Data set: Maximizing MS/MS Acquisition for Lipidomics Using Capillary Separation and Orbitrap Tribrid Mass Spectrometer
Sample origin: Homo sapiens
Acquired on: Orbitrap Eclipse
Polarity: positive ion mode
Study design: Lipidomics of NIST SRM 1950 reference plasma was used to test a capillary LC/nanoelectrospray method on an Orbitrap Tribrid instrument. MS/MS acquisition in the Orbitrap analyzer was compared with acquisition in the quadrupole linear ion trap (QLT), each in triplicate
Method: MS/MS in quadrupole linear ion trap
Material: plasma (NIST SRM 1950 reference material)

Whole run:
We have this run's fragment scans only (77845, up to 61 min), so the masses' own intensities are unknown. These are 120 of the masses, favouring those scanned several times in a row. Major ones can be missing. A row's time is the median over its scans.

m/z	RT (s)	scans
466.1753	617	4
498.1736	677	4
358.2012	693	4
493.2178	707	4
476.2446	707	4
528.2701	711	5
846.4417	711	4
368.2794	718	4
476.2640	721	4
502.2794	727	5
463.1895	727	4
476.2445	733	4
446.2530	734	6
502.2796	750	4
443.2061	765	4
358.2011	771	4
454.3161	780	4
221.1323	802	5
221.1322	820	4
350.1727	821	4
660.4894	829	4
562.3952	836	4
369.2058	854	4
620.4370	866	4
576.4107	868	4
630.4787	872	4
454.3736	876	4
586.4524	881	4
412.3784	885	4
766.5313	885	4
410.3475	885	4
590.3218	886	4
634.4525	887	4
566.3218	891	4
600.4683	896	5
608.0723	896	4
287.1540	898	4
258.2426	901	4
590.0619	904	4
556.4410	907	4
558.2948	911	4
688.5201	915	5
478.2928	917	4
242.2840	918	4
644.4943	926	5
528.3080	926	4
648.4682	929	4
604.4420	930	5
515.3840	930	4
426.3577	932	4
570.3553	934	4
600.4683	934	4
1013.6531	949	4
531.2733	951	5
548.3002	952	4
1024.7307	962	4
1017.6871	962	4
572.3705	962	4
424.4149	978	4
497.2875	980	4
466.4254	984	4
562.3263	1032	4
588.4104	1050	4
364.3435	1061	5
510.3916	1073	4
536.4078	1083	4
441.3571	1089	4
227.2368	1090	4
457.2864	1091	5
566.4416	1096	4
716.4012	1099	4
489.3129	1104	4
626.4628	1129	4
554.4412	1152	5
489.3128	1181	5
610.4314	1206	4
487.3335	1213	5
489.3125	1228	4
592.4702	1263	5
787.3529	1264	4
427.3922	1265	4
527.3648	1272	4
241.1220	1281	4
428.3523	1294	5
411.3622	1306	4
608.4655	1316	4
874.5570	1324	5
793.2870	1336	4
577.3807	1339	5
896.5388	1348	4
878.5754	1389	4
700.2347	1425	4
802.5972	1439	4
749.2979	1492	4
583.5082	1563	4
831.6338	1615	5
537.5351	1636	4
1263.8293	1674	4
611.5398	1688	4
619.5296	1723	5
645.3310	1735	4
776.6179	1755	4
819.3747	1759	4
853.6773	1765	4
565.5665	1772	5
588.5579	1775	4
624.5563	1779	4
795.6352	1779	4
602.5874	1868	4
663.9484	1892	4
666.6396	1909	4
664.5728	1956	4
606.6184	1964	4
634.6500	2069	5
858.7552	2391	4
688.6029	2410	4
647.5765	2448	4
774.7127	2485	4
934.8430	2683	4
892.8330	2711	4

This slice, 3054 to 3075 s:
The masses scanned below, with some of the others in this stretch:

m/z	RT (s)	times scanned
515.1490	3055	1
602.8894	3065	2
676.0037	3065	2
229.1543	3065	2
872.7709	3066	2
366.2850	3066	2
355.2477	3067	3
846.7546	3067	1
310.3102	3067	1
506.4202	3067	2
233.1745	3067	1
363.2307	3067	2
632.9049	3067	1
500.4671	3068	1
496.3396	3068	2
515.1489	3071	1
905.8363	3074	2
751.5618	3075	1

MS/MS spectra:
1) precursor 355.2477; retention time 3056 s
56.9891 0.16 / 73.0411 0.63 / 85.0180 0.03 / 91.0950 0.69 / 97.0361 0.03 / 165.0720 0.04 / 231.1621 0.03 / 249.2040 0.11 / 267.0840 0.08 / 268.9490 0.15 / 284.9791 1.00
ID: Ion formula probably C20H35O5+. This ion alone may not settle the call. Some main peaks are unassigned, so the spectrum may be mixed.

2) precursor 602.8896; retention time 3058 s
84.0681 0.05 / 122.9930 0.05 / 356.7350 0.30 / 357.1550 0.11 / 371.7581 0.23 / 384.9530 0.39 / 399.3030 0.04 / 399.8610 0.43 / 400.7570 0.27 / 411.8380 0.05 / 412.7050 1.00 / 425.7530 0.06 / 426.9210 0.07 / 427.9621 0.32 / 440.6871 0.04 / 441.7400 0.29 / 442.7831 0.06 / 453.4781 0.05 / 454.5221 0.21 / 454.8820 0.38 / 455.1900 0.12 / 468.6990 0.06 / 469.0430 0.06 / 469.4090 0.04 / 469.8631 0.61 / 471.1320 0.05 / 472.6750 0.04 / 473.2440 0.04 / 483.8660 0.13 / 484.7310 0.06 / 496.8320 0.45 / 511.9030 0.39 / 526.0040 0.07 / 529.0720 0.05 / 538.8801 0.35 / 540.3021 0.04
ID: Reads as inorganic or metal-containing ion. Confidence 0.65.

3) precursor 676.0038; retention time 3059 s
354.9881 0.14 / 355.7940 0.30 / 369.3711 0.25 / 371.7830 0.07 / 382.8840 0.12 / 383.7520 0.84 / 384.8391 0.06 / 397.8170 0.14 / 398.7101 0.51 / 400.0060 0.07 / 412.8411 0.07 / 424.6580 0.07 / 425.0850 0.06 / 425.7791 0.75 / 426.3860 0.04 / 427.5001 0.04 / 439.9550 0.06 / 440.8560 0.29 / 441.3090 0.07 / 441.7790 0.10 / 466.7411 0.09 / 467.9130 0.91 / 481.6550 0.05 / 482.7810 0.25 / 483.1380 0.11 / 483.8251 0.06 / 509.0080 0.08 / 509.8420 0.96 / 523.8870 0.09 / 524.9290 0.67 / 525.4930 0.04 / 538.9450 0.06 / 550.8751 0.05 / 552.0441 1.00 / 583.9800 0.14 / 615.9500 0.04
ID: Reads as inorganic or metal-containing ion. Confidence 0.65.

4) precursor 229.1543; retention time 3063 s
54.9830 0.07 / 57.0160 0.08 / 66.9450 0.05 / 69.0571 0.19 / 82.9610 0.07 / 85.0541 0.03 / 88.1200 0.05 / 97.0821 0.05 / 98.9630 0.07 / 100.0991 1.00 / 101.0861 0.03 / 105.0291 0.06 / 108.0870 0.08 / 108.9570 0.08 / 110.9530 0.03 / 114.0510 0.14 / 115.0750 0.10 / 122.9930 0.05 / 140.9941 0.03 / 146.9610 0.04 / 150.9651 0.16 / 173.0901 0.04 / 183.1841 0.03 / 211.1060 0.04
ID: Ion formula probably C11H21N2O3+. This scan alone may not settle the call. Confidence 0.77.
Fragment ions: 115.0750 C6H11O2+; 105.0291 C2H5N2O3+

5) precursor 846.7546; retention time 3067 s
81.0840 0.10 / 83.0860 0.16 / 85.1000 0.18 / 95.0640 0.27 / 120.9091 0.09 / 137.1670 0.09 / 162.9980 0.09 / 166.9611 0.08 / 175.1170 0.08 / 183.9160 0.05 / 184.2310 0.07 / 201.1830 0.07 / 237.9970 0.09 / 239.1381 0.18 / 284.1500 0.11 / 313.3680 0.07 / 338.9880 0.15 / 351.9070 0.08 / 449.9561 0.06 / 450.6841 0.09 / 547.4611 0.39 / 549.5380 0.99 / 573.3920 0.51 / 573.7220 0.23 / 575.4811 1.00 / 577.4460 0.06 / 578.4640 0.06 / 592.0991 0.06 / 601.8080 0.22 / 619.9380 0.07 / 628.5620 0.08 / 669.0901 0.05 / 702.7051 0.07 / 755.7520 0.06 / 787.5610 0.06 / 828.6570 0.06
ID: Ion formula probably C53H100NO6+.

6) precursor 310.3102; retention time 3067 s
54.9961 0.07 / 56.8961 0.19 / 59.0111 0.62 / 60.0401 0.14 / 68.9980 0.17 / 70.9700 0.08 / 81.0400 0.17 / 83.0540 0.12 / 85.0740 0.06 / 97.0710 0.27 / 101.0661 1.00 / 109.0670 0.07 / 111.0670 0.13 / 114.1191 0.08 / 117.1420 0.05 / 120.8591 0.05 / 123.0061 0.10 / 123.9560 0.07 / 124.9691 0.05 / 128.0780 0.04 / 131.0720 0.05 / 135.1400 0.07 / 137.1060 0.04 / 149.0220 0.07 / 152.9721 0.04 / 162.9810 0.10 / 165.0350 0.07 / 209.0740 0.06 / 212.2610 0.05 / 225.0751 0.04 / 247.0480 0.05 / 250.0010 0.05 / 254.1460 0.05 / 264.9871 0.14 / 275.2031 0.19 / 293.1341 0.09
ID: Ion formula probably C20H40NO+. This scan alone may not settle the call. Some main peaks are unassigned, so the spectrum may be mixed.

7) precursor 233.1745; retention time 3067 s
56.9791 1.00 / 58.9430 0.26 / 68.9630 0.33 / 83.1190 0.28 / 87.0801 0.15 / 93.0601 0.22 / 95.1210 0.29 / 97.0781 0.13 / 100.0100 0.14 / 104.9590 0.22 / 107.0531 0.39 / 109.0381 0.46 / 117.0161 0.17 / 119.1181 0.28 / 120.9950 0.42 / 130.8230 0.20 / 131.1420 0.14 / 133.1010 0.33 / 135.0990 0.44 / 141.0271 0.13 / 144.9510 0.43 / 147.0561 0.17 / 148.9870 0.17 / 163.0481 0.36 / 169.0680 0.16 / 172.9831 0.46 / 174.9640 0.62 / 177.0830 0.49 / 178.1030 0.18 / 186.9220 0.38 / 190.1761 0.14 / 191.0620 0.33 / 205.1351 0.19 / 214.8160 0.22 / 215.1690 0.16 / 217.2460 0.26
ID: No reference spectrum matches. No formula scored well.

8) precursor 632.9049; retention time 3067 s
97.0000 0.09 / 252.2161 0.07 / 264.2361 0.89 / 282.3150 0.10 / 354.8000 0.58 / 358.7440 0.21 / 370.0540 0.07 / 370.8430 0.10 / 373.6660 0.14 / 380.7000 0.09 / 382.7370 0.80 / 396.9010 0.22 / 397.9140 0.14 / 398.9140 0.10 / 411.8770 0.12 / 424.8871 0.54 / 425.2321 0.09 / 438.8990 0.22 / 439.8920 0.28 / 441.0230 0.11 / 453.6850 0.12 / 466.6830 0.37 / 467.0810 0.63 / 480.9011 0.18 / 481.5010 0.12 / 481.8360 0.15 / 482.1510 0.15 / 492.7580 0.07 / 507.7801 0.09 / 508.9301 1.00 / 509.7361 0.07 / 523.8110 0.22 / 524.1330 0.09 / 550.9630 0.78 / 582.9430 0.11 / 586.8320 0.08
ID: Reads as inorganic or metal-containing ion. Confidence 0.65.

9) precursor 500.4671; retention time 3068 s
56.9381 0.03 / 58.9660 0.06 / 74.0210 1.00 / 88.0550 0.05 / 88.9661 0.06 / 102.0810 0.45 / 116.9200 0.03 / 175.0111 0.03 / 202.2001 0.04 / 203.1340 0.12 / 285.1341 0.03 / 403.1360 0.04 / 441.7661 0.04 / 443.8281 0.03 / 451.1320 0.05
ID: Ion formula probably C30H62NO4+. This scan alone may not settle the call. Some main peaks are unassigned, so the spectrum may be mixed.

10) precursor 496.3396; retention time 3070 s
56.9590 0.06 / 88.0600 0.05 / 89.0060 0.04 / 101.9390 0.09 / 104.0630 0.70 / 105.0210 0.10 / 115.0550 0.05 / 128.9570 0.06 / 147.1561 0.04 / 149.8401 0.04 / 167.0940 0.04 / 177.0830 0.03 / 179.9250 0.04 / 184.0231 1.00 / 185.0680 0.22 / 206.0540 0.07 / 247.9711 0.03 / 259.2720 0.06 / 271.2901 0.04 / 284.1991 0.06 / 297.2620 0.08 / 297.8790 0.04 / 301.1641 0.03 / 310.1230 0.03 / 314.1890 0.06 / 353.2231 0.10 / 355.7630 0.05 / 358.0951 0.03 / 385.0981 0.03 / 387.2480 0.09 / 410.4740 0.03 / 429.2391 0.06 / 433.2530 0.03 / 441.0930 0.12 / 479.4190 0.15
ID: Ion formula probably C24H51NO7P+.

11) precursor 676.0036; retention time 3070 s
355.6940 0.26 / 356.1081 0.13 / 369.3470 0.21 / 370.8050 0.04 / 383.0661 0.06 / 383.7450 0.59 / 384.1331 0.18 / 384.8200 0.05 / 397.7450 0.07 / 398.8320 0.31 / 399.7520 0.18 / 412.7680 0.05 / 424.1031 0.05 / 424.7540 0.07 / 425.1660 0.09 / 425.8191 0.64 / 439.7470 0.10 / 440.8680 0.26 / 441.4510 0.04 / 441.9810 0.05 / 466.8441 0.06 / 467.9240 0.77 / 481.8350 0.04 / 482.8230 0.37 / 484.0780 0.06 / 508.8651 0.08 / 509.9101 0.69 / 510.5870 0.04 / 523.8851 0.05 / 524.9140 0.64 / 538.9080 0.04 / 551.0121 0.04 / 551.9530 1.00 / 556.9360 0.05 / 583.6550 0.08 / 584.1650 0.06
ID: Reads as inorganic or metal-containing ion. Confidence 0.65.

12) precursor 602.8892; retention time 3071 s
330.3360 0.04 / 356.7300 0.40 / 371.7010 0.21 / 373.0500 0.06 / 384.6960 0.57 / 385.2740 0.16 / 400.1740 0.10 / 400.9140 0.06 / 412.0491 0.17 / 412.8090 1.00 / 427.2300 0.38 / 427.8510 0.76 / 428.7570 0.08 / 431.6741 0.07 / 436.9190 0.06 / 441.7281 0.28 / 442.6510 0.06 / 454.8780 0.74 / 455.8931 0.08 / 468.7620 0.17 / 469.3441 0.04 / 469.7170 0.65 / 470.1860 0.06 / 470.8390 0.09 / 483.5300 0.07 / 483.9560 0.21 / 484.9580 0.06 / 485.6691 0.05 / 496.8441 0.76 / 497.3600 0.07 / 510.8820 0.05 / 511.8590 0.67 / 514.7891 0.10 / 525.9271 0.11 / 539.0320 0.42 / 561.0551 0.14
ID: Reads as inorganic or metal-containing ion. Confidence 0.65.

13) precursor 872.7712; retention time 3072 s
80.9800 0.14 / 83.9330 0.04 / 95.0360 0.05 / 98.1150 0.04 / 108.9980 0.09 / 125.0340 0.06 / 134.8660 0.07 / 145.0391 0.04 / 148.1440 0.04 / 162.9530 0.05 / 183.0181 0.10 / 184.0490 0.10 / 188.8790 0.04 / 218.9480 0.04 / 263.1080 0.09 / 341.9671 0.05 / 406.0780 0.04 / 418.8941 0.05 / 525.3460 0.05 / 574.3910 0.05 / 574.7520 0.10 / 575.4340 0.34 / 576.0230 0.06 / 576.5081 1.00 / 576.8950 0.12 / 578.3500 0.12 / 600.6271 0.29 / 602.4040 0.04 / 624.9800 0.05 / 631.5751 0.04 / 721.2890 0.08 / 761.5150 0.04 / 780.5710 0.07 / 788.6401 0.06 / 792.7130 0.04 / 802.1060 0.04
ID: Ion formula probably C55H102NO6+.

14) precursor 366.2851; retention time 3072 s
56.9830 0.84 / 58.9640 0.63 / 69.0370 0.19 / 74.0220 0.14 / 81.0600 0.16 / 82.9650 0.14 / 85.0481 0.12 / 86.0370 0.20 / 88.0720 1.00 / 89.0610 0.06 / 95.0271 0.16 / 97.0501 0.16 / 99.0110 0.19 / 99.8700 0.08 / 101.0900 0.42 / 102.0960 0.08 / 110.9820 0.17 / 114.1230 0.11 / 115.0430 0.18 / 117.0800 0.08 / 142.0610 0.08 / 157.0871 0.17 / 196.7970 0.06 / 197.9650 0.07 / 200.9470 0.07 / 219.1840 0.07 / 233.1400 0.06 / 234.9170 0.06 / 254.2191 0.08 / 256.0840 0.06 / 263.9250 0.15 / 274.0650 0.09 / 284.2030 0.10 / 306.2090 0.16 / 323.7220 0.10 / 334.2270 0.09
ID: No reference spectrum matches. No formula scored well.

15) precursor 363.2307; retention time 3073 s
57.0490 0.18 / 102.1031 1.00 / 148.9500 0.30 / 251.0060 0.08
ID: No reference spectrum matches. Formula candidates: C25H31O2+ 0.09.

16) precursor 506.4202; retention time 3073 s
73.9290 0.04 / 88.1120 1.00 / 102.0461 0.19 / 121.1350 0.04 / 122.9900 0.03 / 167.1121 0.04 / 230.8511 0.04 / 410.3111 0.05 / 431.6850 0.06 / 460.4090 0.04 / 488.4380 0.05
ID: Ion formula probably C31H56NO4+. Confidence 0.81.
Fragment ions: 102.0461 C8H6+•; 88.1120 C5H14N+

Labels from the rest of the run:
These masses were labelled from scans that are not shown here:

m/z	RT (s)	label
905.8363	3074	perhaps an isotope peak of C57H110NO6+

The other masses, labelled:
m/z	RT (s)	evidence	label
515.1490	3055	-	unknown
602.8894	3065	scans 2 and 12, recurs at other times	probably an inorganic or metal-containing ion (perhaps background, or a peak's tail)
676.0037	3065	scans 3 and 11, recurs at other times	probably an inorganic or metal-containing ion (perhaps background, or a peak's tail)
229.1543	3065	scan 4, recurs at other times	tentatively C11H21N2O3+ (perhaps background, or a peak's tail)
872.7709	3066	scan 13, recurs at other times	tentatively C55H102NO6+ (perhaps background, or a peak's tail)
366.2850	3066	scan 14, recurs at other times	unknown (perhaps background, or a peak's tail)
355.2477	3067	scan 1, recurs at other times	tentatively C20H35O5+ (the spectrum may be mixed) (perhaps background, or a peak's tail)
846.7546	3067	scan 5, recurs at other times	tentatively C53H100NO6+ (perhaps background, or a peak's tail)
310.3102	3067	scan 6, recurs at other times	tentatively C20H40NO+ (the spectrum may be mixed) (perhaps background, or a peak's tail)
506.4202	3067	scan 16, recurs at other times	tentatively C31H56NO4+ (perhaps background, or a peak's tail)
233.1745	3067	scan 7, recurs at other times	unknown (perhaps background, or a peak's tail)
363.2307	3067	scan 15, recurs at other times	unknown (perhaps background, or a peak's tail)
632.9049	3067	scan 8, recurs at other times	probably an inorganic or metal-containing ion (perhaps background, or a peak's tail)
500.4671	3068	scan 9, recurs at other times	tentatively C30H62NO4+ (the spectrum may be mixed) (perhaps background, or a peak's tail)
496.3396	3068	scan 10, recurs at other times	tentatively C24H51NO7P+ (perhaps background, or a peak's tail)
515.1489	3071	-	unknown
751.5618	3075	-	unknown